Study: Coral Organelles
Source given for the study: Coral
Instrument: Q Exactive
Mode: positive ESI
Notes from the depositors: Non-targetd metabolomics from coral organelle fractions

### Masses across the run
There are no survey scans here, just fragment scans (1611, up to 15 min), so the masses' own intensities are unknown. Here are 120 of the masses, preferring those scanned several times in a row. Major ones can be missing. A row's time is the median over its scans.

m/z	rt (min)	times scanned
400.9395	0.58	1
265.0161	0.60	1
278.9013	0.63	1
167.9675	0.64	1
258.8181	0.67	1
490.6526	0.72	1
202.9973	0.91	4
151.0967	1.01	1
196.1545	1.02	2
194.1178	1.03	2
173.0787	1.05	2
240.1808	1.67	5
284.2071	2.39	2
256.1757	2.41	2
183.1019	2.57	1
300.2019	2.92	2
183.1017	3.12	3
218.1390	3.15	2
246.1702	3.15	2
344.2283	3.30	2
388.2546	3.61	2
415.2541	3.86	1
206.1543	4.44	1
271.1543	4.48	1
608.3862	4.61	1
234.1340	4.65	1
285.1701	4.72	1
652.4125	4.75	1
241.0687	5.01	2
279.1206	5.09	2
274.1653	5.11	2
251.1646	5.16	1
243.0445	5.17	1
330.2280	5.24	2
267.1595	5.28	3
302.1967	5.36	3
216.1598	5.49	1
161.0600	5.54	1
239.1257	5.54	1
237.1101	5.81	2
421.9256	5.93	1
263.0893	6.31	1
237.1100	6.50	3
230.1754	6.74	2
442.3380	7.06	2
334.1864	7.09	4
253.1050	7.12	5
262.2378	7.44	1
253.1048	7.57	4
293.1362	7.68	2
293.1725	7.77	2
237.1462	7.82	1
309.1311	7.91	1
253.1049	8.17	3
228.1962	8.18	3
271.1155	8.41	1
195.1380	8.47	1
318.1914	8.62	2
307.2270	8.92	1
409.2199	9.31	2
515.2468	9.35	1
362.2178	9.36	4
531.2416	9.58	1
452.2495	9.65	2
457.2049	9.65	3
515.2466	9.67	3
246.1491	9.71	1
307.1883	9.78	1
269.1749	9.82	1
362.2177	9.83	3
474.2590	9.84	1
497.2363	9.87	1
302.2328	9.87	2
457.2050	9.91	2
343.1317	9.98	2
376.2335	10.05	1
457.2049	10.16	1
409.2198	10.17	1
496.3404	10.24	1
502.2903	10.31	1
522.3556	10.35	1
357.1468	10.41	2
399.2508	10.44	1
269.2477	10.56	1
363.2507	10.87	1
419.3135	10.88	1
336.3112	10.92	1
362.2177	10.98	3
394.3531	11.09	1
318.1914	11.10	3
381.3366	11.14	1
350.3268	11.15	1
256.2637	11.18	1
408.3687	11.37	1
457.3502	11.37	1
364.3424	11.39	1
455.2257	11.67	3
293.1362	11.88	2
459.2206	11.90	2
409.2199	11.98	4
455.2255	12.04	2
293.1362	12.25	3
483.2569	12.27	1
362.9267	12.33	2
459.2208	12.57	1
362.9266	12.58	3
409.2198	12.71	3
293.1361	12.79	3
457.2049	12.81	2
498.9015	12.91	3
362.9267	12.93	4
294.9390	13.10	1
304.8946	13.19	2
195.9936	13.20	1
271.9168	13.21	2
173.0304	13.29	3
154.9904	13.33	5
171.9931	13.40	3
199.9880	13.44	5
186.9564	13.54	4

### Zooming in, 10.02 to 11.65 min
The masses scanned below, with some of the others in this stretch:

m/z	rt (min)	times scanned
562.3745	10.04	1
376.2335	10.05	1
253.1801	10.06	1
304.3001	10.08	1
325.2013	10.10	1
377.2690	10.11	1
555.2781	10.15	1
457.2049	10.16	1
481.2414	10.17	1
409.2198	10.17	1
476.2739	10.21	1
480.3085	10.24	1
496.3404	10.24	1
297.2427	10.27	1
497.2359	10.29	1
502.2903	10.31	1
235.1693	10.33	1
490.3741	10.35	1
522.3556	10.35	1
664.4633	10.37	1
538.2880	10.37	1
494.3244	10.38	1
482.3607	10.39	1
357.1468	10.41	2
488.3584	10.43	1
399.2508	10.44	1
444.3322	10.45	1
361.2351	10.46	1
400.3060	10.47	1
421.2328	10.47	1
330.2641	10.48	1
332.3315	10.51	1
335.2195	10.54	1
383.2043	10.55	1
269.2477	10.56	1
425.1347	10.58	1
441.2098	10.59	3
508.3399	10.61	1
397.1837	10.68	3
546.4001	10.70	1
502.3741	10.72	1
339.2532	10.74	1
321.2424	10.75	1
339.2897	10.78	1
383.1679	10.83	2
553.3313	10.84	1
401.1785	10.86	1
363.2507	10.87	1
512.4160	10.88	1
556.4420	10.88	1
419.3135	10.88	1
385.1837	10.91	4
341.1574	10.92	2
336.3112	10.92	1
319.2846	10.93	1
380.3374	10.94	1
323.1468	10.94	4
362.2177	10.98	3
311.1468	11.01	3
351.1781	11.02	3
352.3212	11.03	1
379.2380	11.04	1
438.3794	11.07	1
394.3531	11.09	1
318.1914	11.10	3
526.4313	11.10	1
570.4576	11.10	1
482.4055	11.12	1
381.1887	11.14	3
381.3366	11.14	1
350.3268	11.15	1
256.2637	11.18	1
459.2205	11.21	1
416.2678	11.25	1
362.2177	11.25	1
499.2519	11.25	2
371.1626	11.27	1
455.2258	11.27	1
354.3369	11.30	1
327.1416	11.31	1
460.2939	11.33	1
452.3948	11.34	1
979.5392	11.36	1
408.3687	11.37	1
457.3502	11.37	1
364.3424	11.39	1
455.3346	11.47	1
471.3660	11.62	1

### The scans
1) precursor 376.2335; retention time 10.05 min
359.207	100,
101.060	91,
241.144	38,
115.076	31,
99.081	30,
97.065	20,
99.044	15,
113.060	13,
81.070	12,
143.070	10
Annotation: Ion C18H34NO7+, likely [M+NH4]+ of C18H30O7; structure open. Confidence 0.99.
Peak formulas, by exact mass:
m/z 81.070 C6H9+
m/z 97.065 C6H9O+
m/z 99.044 C5H7O2+
m/z 99.081 C6H11O+
m/z 101.060 C5H9O2+
m/z 113.060 C6H9O2+
m/z 115.076 C6H11O2+
m/z 143.070 C7H11O3+
m/z 241.144 C13H21O4+
m/z 359.207 C18H31O7+ (NH3 lost)

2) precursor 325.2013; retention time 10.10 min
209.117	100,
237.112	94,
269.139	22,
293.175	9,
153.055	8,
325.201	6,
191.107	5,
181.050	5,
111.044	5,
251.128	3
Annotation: Best ion formula, uncertain: C18H29O5+. Confidence 0.84.
Peak formulas, by exact mass:
m/z 111.044 C6H7O2+
m/z 153.055 C8H9O3+
m/z 181.050 C9H9O4+
m/z 191.107 C12H15O2+
m/z 209.117 C12H17O3+
m/z 237.112 C13H17O4+ (C5H12O lost)
m/z 269.139 C14H21O5+ (C4H8 lost)
m/z 293.175 C17H25O4+ (CH4O lost)
m/z 325.201 C18H29O5+ (precursor)

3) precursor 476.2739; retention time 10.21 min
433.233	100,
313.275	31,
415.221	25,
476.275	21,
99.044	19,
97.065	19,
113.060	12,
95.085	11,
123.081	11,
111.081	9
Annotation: [M+Na]+ of C21H44NO7P. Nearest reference: LPE 16:0; the fit is partial.
Peak formulas, by exact mass:
m/z 95.085 C7H11+
m/z 313.275 C19H37O3+
m/z 415.221 C19H37NaO6P+ (C2H7NO lost)
m/z 433.233 C19H39NaO7P+ (C2H5N lost)
m/z 476.275 C21H44NNaO7P+ (precursor)

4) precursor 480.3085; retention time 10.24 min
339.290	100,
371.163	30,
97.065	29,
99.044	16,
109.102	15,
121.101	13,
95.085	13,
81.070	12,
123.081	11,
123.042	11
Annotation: Fragments are those of a lysophosphatidylethanolamine. Mass fits LPE 18:1, C23H46NO7P, as [M+H]+.
Peak formulas, by exact mass:
m/z 81.070 C6H9+
m/z 95.085 C7H11+
m/z 97.065 C6H9O+
m/z 99.044 C5H7O2+
m/z 109.102 C8H13+
m/z 121.101 C9H13+
m/z 339.290 C21H39O3+

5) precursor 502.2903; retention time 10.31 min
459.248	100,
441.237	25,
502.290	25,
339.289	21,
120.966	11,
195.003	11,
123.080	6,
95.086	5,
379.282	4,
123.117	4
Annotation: Comes out with scan 4, and together they fit one molecule, C23H46NO7P, as [M+H]+ there and [M+Na]+ here. [M+Na]+ of LPE 18:1, C23H46NO7P; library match, given at the level the spectrum supports.
Peak formulas, by exact mass:
m/z 195.003 C3H9NaO6P+
m/z 339.289 C21H39O3+
m/z 379.282 C21H40NaO4+
m/z 441.237 C21H39NaO6P+ (C2H7NO lost)
m/z 459.248 C21H41NaO7P+ (C2H5N lost)
m/z 502.290 C23H46NNaO7P+ (precursor)

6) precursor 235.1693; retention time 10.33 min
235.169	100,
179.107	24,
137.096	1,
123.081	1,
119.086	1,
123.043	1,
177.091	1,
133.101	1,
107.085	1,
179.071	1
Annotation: 3,5-Ditert-butyl-4-hydroxybenzaldehyde, CC(C)(C)c1cc(C=O)cc(C(C)(C)C)c1O; C15H22O2, [M+H]+. No standard was run. Confidence 0.93.
Ranked candidates for C15H22O2 [M+H]+:
3,5-Ditert-butyl-4-hydroxybenzaldehyde, CC(C)(C)c1cc(C=O)cc(C(C)(C)C)c1O 93%
3,5-Di-tert-butylsalicylaldehyde, CC(C)(C)c1cc(C=O)c(O)c(C(C)(C)C)c1 3%
other 4%
Peak formulas, by exact mass:
m/z 107.085 C8H11+
m/z 119.086 C9H11+
m/z 133.101 C10H13+
m/z 137.096 C9H13O+ (C6H10O lost)
m/z 177.091 C11H13O2+ (C4H10 lost)
m/z 179.107 C11H15O2+ (C4H8 lost)
m/z 235.169 C15H23O2+ (precursor)

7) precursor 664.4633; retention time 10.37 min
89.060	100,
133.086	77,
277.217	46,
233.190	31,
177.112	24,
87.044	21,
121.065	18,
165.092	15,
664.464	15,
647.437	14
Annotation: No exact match. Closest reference: Nonoxynol-9, CCCCCCCCCc1ccc(OCCOCCOCCOCCOCCOCCOCCOCCOCCO)cc1 ([M+NH4]+ 634.4525), shifted by +30.0106 (+CH2O). 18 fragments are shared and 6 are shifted. So [M+NH4]+ of C34H62O11. The formula is firmer than the structure.
Peak formulas, by exact mass:
m/z 87.044 C4H7O2+
m/z 89.060 C4H9O2+
m/z 121.065 C8H9O+
m/z 133.086 C6H13O3+
m/z 165.092 C10H13O2+
m/z 177.112 C8H17O4+
m/z 277.217 C18H29O2+
m/z 647.437 C34H63O11+ (NH3 lost)
m/z 664.464 C34H66NO11+ (precursor)

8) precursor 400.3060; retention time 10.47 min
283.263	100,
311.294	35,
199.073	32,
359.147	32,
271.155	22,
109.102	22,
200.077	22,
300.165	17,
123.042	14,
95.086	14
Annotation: Ion C22H42NO5+, likely [M+NH4]+ of C22H38O5; structure open. Confidence 0.91.
Peak formulas, by exact mass:
m/z 95.086 C7H11+
m/z 109.102 C8H13+
m/z 271.155 C14H23O5+
m/z 283.263 C18H35O2+
m/z 311.294 C20H39O2+ (C2H3NO3 lost)

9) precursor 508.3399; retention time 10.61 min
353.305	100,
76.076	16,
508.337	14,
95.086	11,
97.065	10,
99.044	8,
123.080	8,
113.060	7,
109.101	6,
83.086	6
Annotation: Ion C25H51NO7P+, likely [M+H]+ of C25H50NO7P; structure open. Confidence 0.74. Likely class: Glycerophospholipids.
Ranked candidates for C25H50NO7P [M+H]+:
CCCCCCCCCC=CCCCCCCCC(=O)OCC(O)COP(=O)(O)OCCNC (in silico) 15%
CCCCCCC1CC1CCCCCCCCCC(=O)OCC(O)COP(=O)(O)OCCNC (in silico) 4%
other 81%
Peak formulas, by exact mass:
m/z 76.076 C3H10NO+
m/z 83.086 C6H11+
m/z 95.086 C7H11+
m/z 97.065 C6H9O+
m/z 99.044 C5H7O2+
m/z 109.101 C8H13+
m/z 113.060 C6H9O2+
m/z 353.305 C22H41O3+
m/z 508.337 C25H51NO7P+ (precursor)

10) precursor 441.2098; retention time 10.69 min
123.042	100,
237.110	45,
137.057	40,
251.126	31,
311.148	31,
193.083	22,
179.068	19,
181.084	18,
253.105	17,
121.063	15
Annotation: Ion C20H34NaO9+, likely [M+Na]+ of C20H34O9; structure open. Confidence 0.87.
Peak formulas, by exact mass:
m/z 121.063 C6H10NaO+
m/z 137.057 C6H10NaO2+
m/z 179.068 C8H12NaO3+
m/z 181.084 C8H14NaO3+
m/z 193.083 C9H14NaO3+
m/z 237.110 C11H18NaO4+
m/z 251.126 C12H20NaO4+
m/z 253.105 C11H18NaO5+
m/z 311.148 C14H24NaO6+

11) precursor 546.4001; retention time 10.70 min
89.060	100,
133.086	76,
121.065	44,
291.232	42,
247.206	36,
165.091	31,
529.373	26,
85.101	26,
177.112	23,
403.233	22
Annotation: [M+NH4]+ of C29H52O8; a weak lead is CCCCCCCCCc1ccc(OCCOCCOCCOCCOCCOCCOCCO)cc1 or something close to it. Confidence 0.52.
Ranked candidates for C29H52O8 [M+NH4]+:
CCCCCCCCCc1ccc(OCCOCCOCCOCCOCCOCCOCCO)cc1 22%
CCCCCCC(C)(C)c1ccc(OCCOCCOCCOCCOCCOCCOCCO)cc1 18%
other 60%
Peak formulas, by exact mass:
m/z 85.101 C6H13+
m/z 121.065 C8H9O+
m/z 165.091 C10H13O2+
m/z 247.206 C17H27O+
m/z 291.232 C19H31O2+
m/z 403.233 C20H35O8+
m/z 529.373 C29H53O8+ (NH3 lost)

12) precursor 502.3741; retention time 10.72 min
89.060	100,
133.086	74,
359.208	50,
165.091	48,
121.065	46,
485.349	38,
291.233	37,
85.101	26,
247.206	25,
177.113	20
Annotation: Ion C27H52NO7+, likely [M+NH4]+ of C27H48O7; structure open. Confidence 0.96. Likely class: Benzene and substituted derivatives.
Ranked candidates for C27H48O7 [M+NH4]+:
CCCCCCC(C)(C)c1ccc(OCCOCCOCCOCCOCCOCCO)cc1 21%
CCCCCCCCCc1ccc(OCCOCCOCCOCCOCCOCCO)cc1 14%
other 65%
Peak formulas, by exact mass:
m/z 85.101 C6H13+
m/z 121.065 C8H9O+
m/z 165.091 C10H13O2+
m/z 247.206 C17H27O+
m/z 359.208 C18H31O7+
m/z 485.349 C27H49O7+ (NH3 lost)

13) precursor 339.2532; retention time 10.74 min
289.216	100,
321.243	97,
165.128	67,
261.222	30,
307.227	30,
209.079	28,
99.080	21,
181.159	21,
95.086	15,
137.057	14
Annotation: Composition C20H35O4+; not identified further. Confidence 1.00.
Peak formulas, by exact mass:
m/z 95.086 C7H11+
m/z 99.080 C6H11O+
m/z 165.128 C11H17O+
m/z 181.159 C12H21O+
m/z 261.222 C18H29O+ (C2H6O3 lost)
m/z 289.216 C19H29O2+
m/z 307.227 C19H31O3+ (CH4O lost)
m/z 321.243 C20H33O3+ (H2O lost)

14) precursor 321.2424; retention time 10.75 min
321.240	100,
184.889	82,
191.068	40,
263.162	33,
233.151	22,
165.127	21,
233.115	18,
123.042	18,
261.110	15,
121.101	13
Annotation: Fragments with one fitting formula: 165.127 C11H17O+, 121.101 C9H13+. No formula scored well. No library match.

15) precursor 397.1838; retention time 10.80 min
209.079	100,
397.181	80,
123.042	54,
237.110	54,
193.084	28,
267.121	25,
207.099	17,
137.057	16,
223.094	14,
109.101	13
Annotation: Fragments with one fitting formula: 109.101 C8H13+. Formula candidates: C18H30NaO8+ 0.28. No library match.

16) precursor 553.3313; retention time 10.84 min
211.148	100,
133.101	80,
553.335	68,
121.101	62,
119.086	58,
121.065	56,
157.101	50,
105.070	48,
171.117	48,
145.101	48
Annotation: Formula candidates: C37H45O4+ 0.73. The first would be C37H44O4 as [M+H]+. Assuming C37H45O4+: fragment formulas: 211.148 C16H19+, 171.117 C13H15+, 157.101 C12H13+, 145.101 C11H13+, 133.101 C10H13+, 121.101 C9H13+, 121.065 C8H9O+, 119.086 C9H11+, 105.070 C8H9+. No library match.

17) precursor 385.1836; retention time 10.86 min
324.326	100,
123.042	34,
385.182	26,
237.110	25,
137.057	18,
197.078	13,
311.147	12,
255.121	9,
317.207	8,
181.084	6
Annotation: Ion C17H30NaO8+, likely [M+Na]+ of C17H30O8; structure open. Confidence 0.82.
Peak formulas, by exact mass:
m/z 137.057 C6H10NaO2+
m/z 181.084 C8H14NaO3+
m/z 197.078 C8H14NaO4+
m/z 237.110 C11H18NaO4+
m/z 255.121 C11H20NaO5+
m/z 311.147 C14H24NaO6+ (C3H6O2 lost)
m/z 385.182 C17H30NaO8+ (precursor)

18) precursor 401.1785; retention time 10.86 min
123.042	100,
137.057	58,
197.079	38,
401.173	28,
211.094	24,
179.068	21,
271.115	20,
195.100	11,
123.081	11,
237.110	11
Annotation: Ion C17H30NaO9+, likely [M+Na]+ of C17H30O9; structure open. Confidence 0.87.
Peak formulas, by exact mass:
m/z 137.057 C6H10NaO2+
m/z 179.068 C8H12NaO3+
m/z 195.100 C9H16NaO3+
m/z 197.079 C8H14NaO4+
m/z 211.094 C9H16NaO4+
m/z 237.110 C11H18NaO4+
m/z 271.115 C11H20NaO6+

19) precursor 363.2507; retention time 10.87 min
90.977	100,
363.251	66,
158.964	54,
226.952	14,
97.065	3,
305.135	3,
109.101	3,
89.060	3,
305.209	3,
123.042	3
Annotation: Composition C20H36NaO4+; not identified further. Much of the strong signal is not assigned to this ion.

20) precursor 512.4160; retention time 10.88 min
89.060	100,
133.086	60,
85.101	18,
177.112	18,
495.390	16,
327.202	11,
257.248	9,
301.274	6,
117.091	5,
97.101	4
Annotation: Likely Dodecylheptaglycol, CCCCCCCCCCCCOCCOCCOCCOCCOCCOCCOCCO or a close isomer (C26H54O8, [M+NH4]+). Confidence 0.70.
Peak formulas, by exact mass:
m/z 85.101 C6H13+
m/z 89.060 C4H9O2+
m/z 117.091 C6H13O2+
m/z 133.086 C6H13O3+
m/z 177.112 C8H17O4+
m/z 257.248 C16H33O2+
m/z 327.202 C14H31O8+
m/z 495.390 C26H55O8+ (NH3 lost)

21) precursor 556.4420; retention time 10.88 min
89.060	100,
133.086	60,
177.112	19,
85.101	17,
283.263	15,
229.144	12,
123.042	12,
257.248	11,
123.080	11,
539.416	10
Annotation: [M+NH4]+ of C28H58O9; a weak lead is Octaethylene glycol monododecyl ether, CCCCCCCCCCCCOCCOCCOCCOCCOCCOCCOCCOCCO or something close to it. Confidence 0.54.
Peak formulas, by exact mass:
m/z 85.101 C6H13+
m/z 89.060 C4H9O2+
m/z 133.086 C6H13O3+
m/z 177.112 C8H17O4+
m/z 229.144 C12H21O4+
m/z 257.248 C16H33O2+
m/z 283.263 C18H35O2+
m/z 539.416 C28H59O9+ (NH3 lost)

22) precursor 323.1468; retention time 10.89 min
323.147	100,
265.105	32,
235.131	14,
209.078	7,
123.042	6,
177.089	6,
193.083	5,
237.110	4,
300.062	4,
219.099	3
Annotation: Ion C15H24NaO6+, likely [M+Na]+ of C15H24O6; structure open. Confidence 0.87.
Peak formulas, by exact mass:
m/z 177.089 C9H14NaO2+
m/z 193.083 C9H14NaO3+
m/z 209.078 C9H14NaO4+
m/z 219.099 C11H16NaO3+
m/z 235.131 C12H20NaO3+ (C3H4O3 lost)
m/z 237.110 C11H18NaO4+ (C4H6O2 lost)
m/z 265.105 C12H18NaO5+ (C3H6O lost)
m/z 323.147 C15H24NaO6+ (precursor)

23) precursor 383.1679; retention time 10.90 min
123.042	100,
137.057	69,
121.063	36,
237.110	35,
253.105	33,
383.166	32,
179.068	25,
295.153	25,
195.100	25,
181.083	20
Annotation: Ion C17H28NaO8+, likely [M+Na]+ of C17H28O8; structure open. Confidence 0.83.
Peak formulas, by exact mass:
m/z 121.063 C6H10NaO+
m/z 137.057 C6H10NaO2+
m/z 179.068 C8H12NaO3+
m/z 181.083 C8H14NaO3+
m/z 195.100 C9H16NaO3+
m/z 237.110 C11H18NaO4+
m/z 253.105 C11H18NaO5+
m/z 295.153 C16H23O5+
m/z 383.166 C17H28NaO8+ (precursor)

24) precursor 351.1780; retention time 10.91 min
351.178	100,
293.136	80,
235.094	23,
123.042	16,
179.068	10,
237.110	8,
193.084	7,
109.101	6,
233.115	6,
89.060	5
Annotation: Ion C17H28NaO6+, likely [M+Na]+ of C17H28O6; structure open. Confidence 0.86.
Peak formulas, by exact mass:
m/z 89.060 C4H9O2+
m/z 109.101 C8H13+
m/z 179.068 C8H12NaO3+
m/z 193.084 C9H14NaO3+
m/z 233.115 C12H18NaO3+
m/z 235.094 C11H16NaO4+
m/z 237.110 C11H18NaO4+
m/z 293.136 C14H22NaO5+ (C3H6O lost)
m/z 351.178 C17H28NaO6+ (precursor)

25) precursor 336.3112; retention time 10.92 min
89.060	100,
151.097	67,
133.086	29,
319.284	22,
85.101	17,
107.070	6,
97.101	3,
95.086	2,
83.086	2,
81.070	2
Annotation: Likely Triethylene Glycol Monododecyl Ether, CCCCCCCCCCCCOCCOCCOCCO or a close isomer (C18H38O4, [M+NH4]+). Confidence 0.72.
Peak formulas, by exact mass:
m/z 85.101 C6H13+
m/z 107.070 C4H11O3+
m/z 151.097 C6H15O4+
m/z 319.284 C18H39O4+ (NH3 lost)

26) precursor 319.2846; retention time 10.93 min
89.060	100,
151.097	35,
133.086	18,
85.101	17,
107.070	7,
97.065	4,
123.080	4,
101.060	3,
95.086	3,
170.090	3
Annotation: Elutes with scan 25, and the two masses fit one molecule, C18H38O4, as [M+NH4]+ there and [M+H]+ here. Level 3: C18H38O4 | [M+H]+ | Triethylene Glycol Monododecyl Ether or isomer | CCCCCCCCCCCCOCCOCCOCCO Chain, branch and double-bond positions are not determined.
Peak formulas, by exact mass:
m/z 85.101 C6H13+
m/z 107.070 C4H11O3+
m/z 151.097 C6H15O4+

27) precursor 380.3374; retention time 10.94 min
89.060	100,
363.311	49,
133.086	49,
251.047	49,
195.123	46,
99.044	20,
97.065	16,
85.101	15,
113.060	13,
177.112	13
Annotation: Likely 3,6,9,12-Tetraoxatetracosan-1-ol, CCCCCCCCCCCCOCCOCCOCCOCCO or a close isomer (C20H42O5, [M+NH4]+). Confidence 0.82.
Ranked candidates for C20H42O5 [M+NH4]+:
3,6,9,12-Tetraoxatetracosan-1-ol, CCCCCCCCCCCCOCCOCCOCCOCCO 38%
other 62%
Peak formulas, by exact mass:
m/z 85.101 C6H13+
m/z 97.065 C6H9O+
m/z 99.044 C5H7O2+
m/z 113.060 C6H9O2+
m/z 195.123 C8H19O5+
m/z 363.311 C20H43O5+ (NH3 lost)

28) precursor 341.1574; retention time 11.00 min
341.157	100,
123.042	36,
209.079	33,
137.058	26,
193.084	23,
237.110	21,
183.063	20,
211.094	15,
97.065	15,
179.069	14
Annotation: Ion C15H26NaO7+, likely [M+Na]+ of C15H26O7; structure open. Confidence 0.77.
Peak formulas, by exact mass:
m/z 97.065 C6H9O+
m/z 137.058 C6H10NaO2+
m/z 179.069 C8H12NaO3+
m/z 183.063 C7H12NaO4+
m/z 193.084 C9H14NaO3+
m/z 209.079 C9H14NaO4+
m/z 211.094 C9H16NaO4+
m/z 237.110 C11H18NaO4+
m/z 341.157 C15H26NaO7+ (precursor)

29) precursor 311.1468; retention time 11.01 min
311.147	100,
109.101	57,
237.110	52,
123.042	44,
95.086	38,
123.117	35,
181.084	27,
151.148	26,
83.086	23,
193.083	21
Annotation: Best ion formula, uncertain: C14H24NaO6+. Confidence 0.71.
Peak formulas, by exact mass:
m/z 83.086 C6H11+
m/z 95.086 C7H11+
m/z 109.101 C8H13+
m/z 123.117 C9H15+
m/z 151.148 C11H19+
m/z 181.084 C8H14NaO3+
m/z 193.083 C9H14NaO3+
m/z 237.110 C11H18NaO4+ (C3H6O2 lost)
m/z 311.147 C14H24NaO6+ (precursor)

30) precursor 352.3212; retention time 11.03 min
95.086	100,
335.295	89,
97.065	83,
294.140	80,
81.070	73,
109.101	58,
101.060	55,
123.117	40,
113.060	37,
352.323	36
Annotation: Composition C22H42NO2+; not identified further. Confidence 1.00.
Peak formulas, by exact mass:
m/z 81.070 C6H9+
m/z 95.086 C7H11+
m/z 97.065 C6H9O+
m/z 101.060 C5H9O2+
m/z 109.101 C8H13+
m/z 113.060 C6H9O2+
m/z 123.117 C9H15+
m/z 335.295 C22H39O2+ (NH3 lost)
m/z 352.323 C22H42NO2+ (precursor)

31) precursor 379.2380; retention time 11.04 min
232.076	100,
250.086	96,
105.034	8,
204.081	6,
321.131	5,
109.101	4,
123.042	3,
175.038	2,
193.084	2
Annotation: Octocrylene, CCCCC(CC)COC(=O)C(C#N)=C(c1ccccc1)c1ccccc1; C24H27NO2, [M+NH4]+. No standard was run.

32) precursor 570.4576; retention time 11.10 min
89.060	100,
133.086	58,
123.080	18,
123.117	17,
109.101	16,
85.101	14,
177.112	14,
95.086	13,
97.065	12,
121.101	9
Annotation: Best ion formula, uncertain: C29H64NO9+. Confidence 0.58.
Peak formulas, by exact mass:
m/z 85.101 C6H13+
m/z 89.060 C4H9O2+
m/z 95.086 C7H11+
m/z 97.065 C6H9O+
m/z 109.101 C8H13+
m/z 121.101 C9H13+
m/z 123.117 C9H15+
m/z 133.086 C6H13O3+
m/z 177.112 C8H17O4+

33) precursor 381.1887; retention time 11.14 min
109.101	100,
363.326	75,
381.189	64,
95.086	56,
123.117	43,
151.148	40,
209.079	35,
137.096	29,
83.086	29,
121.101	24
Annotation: Ion C18H30NaO7+, likely [M+Na]+ of C18H30O7; structure open. Confidence 0.88.
Peak formulas, by exact mass:
m/z 83.086 C6H11+
m/z 95.086 C7H11+
m/z 109.101 C8H13+
m/z 121.101 C9H13+
m/z 123.117 C9H15+
m/z 137.096 C9H13O+
m/z 151.148 C11H19+
m/z 209.079 C9H14NaO4+
m/z 381.189 C18H30NaO7+ (precursor)

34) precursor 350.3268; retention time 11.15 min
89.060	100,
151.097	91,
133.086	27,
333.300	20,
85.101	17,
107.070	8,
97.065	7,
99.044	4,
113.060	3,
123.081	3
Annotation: [M+NH4]+ of C19H40O4; a weak lead is 2-[2-(2-tridecoxyethoxy)ethoxy]ethanol, CCCCCCCCCCCCCOCCOCCOCCO or something close to it. Confidence 0.57.
Peak formulas, by exact mass:
m/z 85.101 C6H13+
m/z 97.065 C6H9O+
m/z 107.070 C4H11O3+
m/z 151.097 C6H15O4+
m/z 333.300 C19H41O4+ (NH3 lost)

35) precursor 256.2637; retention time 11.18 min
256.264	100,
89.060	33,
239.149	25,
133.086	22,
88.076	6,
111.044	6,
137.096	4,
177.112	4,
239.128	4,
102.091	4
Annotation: Best ion formula, uncertain: C16H34NO+. This spectrum alone may not be enough to confirm it.

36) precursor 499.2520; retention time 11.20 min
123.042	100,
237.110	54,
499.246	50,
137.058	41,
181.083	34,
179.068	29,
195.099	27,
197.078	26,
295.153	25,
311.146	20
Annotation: Formula candidates: C23H40NaO10+ 0.27. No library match.

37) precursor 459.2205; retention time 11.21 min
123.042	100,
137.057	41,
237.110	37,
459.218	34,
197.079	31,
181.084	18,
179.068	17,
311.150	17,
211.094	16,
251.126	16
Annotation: Probably not a sample metabolite as such: magnesium adduct ion, MgC16H38N3O8Cl+. Confidence 0.57.

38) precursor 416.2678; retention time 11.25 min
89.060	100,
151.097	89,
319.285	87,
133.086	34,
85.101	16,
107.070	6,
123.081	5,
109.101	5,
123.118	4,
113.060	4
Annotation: [M+NH4]+ of C18H38O7S; a weak lead is 2-[2-(2-dodecoxyethoxy)ethoxy]ethyl hydrogen sulfate, CCCCCCCCCCCCOCCOCCOCCOS(=O)(=O)O or something close to it. Confidence 0.69.
Peak formulas, by exact mass:
m/z 85.101 C6H13+
m/z 89.060 C4H9O2+
m/z 107.070 C4H11O3+
m/z 109.101 C8H13+
m/z 113.060 C6H9O2+
m/z 123.118 C9H15+
m/z 133.086 C6H13O3+
m/z 151.097 C6H15O4+
m/z 319.285 C18H39O4+ (H3NO3S lost)

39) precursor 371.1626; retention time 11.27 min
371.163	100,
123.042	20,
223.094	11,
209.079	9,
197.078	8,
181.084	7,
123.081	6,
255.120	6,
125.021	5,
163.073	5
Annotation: No formula scored well. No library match.

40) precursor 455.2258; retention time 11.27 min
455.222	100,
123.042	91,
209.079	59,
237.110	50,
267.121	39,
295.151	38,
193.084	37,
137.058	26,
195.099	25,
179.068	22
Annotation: Formula candidates: C21H36NaO9+ 0.32. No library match.

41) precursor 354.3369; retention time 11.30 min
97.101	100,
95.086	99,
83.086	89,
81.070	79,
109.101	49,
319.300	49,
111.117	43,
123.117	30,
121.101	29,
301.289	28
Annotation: Level 3: related to the [M+H]+ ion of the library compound, NCCCCCCCCCCCCCCCC(=O)C1CCCCC1, with +O (+15.9949 Da). 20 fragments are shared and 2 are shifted. Ion C22H44NO2+, neutral C22H43NO2. The scaffold is a hypothesis.
Peak formulas, by exact mass:
m/z 81.070 C6H9+
m/z 83.086 C6H11+
m/z 95.086 C7H11+
m/z 97.101 C7H13+
m/z 109.101 C8H13+
m/z 111.117 C8H15+
m/z 121.101 C9H13+
m/z 123.117 C9H15+
m/z 319.300 C22H39O+ (H2O + NH3 lost)

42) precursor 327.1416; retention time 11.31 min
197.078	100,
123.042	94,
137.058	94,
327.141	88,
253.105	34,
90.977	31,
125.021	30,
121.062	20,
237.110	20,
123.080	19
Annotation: Best ion formula, uncertain: C14H24NaO7+. Confidence 0.62.
Peak formulas, by exact mass:
m/z 121.062 C6H10NaO+
m/z 125.021 C4H6NaO3+
m/z 137.058 C6H10NaO2+
m/z 197.078 C8H14NaO4+
m/z 237.110 C11H18NaO4+ (C3H6O3 lost)
m/z 253.105 C11H18NaO5+ (C3H6O2 lost)
m/z 327.141 C14H24NaO7+ (precursor)

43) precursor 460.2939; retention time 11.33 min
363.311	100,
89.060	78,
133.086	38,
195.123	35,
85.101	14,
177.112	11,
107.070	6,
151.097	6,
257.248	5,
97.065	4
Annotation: Likely CCCCCCCCCCCCOCCOCCOCCOCCOS(=O)(=O)O or a close isomer (C20H42O8S, [M+NH4]+). Confidence 0.75.
Peak formulas, by exact mass:
m/z 85.101 C6H13+
m/z 89.060 C4H9O2+
m/z 107.070 C4H11O3+
m/z 133.086 C6H13O3+
m/z 151.097 C6H15O4+
m/z 177.112 C8H17O4+
m/z 195.123 C8H19O5+
m/z 257.248 C16H33O2+
m/z 363.311 C20H43O5+ (H3NO3S lost)

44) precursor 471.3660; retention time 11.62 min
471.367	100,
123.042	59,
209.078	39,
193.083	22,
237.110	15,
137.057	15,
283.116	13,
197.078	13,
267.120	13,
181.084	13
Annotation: No formula scored well. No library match.

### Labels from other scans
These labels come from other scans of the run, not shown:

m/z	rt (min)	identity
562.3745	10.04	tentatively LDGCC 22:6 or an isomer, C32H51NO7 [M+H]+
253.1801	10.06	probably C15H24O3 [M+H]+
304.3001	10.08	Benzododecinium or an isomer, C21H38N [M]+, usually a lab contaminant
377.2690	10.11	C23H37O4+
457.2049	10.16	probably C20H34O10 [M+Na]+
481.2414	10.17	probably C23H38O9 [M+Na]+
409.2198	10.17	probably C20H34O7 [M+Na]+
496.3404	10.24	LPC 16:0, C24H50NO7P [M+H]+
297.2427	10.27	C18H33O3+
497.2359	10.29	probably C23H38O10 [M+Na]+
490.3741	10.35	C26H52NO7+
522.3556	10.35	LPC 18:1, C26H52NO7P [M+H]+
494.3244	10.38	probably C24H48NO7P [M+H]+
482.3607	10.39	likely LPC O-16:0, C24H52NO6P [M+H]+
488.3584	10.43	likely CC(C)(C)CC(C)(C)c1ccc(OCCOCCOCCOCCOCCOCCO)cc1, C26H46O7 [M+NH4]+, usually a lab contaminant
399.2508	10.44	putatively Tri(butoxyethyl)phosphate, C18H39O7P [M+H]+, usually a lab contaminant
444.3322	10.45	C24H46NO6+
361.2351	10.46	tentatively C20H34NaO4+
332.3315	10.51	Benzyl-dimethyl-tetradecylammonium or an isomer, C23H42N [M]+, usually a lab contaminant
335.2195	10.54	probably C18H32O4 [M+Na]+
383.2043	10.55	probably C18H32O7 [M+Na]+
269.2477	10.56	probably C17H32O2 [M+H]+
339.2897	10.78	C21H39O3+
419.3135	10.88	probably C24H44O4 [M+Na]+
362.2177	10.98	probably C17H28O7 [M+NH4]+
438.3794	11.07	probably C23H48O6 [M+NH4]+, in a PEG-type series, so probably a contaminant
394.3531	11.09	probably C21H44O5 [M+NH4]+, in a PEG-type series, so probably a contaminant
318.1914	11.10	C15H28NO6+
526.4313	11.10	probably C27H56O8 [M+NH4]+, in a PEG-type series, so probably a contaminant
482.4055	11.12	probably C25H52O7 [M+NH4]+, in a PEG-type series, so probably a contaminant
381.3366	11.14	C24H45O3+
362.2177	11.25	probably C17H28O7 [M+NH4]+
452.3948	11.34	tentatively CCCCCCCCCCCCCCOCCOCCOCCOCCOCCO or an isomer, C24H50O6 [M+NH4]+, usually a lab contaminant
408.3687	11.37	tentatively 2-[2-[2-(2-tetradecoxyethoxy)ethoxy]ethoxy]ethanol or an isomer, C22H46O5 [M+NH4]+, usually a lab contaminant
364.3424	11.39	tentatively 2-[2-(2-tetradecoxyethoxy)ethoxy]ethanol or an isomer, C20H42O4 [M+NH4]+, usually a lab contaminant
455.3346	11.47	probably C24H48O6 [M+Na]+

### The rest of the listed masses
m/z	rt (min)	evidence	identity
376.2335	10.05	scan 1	probably C18H30O7 [M+NH4]+
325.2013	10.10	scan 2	tentatively C18H29O5+
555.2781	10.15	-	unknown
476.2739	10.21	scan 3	tentatively LPE 16:0 or an isomer, C21H44NO7P [M+Na]+
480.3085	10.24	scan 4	LPE 18:1, C23H46NO7P [M+H]+
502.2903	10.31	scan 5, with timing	probably [M+Na]+ of the molecule that gives 480.3085 (LPE 18:1)
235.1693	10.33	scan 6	3,5-Ditert-butyl-4-hydroxybenzaldehyde, C15H22O2 [M+H]+, usually a lab contaminant
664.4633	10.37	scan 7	probably C34H62O11 [M+NH4]+
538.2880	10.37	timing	probably [M+2Na-H]+ of the molecule that gives 494.3244 (C24H48NO7P)
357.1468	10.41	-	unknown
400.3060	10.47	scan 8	probably C22H38O5 [M+NH4]+
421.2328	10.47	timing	probably [M+Na]+ of the molecule that gives 399.2508 (putatively Tri(butoxyethyl)phosphate), usually a lab contaminant
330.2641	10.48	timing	probably [M+NH4]+ of the molecule that gives 335.2195 (C18H32O4)
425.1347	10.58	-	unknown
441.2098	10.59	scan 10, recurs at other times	probably C20H34O9 [M+Na]+ (perhaps background, or a peak's tail)
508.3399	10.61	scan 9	probably C25H50NO7P [M+H]+
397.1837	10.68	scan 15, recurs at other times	unknown (perhaps background, or a peak's tail)
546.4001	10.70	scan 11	tentatively CCCCCCCCCc1ccc(OCCOCCOCCOCCOCCOCCOCCO)cc1 or an isomer, C29H52O8 [M+NH4]+, usually a lab contaminant
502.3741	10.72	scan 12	probably C27H48O7 [M+NH4]+
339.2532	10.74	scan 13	C20H35O4+
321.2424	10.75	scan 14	unknown
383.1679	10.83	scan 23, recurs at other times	probably C17H28O8 [M+Na]+ (perhaps background, or a peak's tail)
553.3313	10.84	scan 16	unknown
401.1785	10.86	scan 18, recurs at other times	probably C17H30O9 [M+Na]+ (perhaps background, or a peak's tail)
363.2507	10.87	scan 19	probably C20H36NaO4+ (the spectrum may be mixed)
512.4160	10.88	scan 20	likely Dodecylheptaglycol or an isomer, C26H54O8 [M+NH4]+, usually a lab contaminant
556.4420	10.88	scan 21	tentatively Octaethylene glycol monododecyl ether or an isomer, C28H58O9 [M+NH4]+, usually a lab contaminant
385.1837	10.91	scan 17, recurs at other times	probably C17H30O8 [M+Na]+ (perhaps background, or a peak's tail)
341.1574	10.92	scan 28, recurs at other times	probably C15H26O7 [M+Na]+ (perhaps background, or a peak's tail)
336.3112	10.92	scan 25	likely Triethylene Glycol Monododecyl Ether or an isomer, C18H38O4 [M+NH4]+, usually a lab contaminant
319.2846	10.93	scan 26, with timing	probably [M+H]+ of the molecule that gives 336.3112 (likely Triethylene Glycol Monododecyl Ether or an isomer), usually a lab contaminant
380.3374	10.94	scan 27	likely 3,6,9,12-Tetraoxatetracosan-1-ol or an isomer, C20H42O5 [M+NH4]+, usually a lab contaminant
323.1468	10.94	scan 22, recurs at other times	probably C15H24O6 [M+Na]+ (perhaps background, or a peak's tail)
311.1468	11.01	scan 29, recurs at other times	tentatively C14H24NaO6+ (perhaps background, or a peak's tail)
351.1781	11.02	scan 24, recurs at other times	probably C17H28O6 [M+Na]+ (perhaps background, or a peak's tail)
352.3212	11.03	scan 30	C22H42NO2+
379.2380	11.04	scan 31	likely Octocrylene, C24H27NO2 [M+NH4]+, usually a lab contaminant
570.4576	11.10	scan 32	tentatively C29H64NO9+, in a PEG-type series, so probably a contaminant
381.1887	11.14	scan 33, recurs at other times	probably C18H30O7 [M+Na]+ (perhaps background, or a peak's tail)
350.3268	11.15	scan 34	tentatively 2-[2-(2-tridecoxyethoxy)ethoxy]ethanol or an isomer, C19H40O4 [M+NH4]+, usually a lab contaminant
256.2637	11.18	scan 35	tentatively C16H34NO+
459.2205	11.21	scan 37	probably a magnesium adduct ion
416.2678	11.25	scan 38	tentatively 2-[2-(2-dodecoxyethoxy)ethoxy]ethyl hydrogen sulfate or an isomer, C18H38O7S [M+NH4]+, usually a lab contaminant
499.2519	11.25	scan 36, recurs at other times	unknown (perhaps background, or a peak's tail)
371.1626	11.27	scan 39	unknown
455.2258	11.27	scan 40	unknown
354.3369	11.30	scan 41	probably C22H43NO2 [M+H]+
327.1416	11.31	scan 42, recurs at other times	tentatively C14H24NaO7+ (perhaps background, or a peak's tail)
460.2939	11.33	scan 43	likely CCCCCCCCCCCCOCCOCCOCCOCCOS(=O)(=O)O or an isomer, C20H42O8S [M+NH4]+, usually a lab contaminant
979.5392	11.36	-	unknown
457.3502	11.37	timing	probably [M+Na]+ of the molecule that gives 452.3948 (tentatively CCCCCCCCCCCCCCOCCOCCOCCOCCOCCO or an isomer), usually a lab contaminant
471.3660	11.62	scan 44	unknown

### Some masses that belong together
- At 10.24 min, 2 masses probably come from one molecule, LPE 18:1 (C23H46NO7P): 480.3085 [M+H]+ and 502.2903 [M+Na]+.
- At 10.38 min, 2 masses probably come from one molecule, C24H48NO7P: 494.3244 [M+H]+ and 538.2880 [M+2Na-H]+.
- At 10.44 min, 2 masses probably come from one molecule, putatively Tri(butoxyethyl)phosphate (C18H39O7P), usually a lab contaminant: 399.2508 [M+H]+ and 421.2328 [M+Na]+.
- At 10.54 min, 2 masses probably come from one molecule, C18H32O4: 335.2195 [M+Na]+ and 330.2641 [M+NH4]+.
- At 10.92 min, 2 masses probably come from one molecule, likely Triethylene Glycol Monododecyl Ether or an isomer (C18H38O4), usually a lab contaminant: 336.3112 [M+NH4]+ and 319.2846 [M+H]+.
- At 11.34 min, 2 masses probably come from one molecule, tentatively CCCCCCCCCCCCCCOCCOCCOCCOCCOCCO or an isomer (C24H50O6), usually a lab contaminant: 452.3948 [M+NH4]+ and 457.3502 [M+Na]+.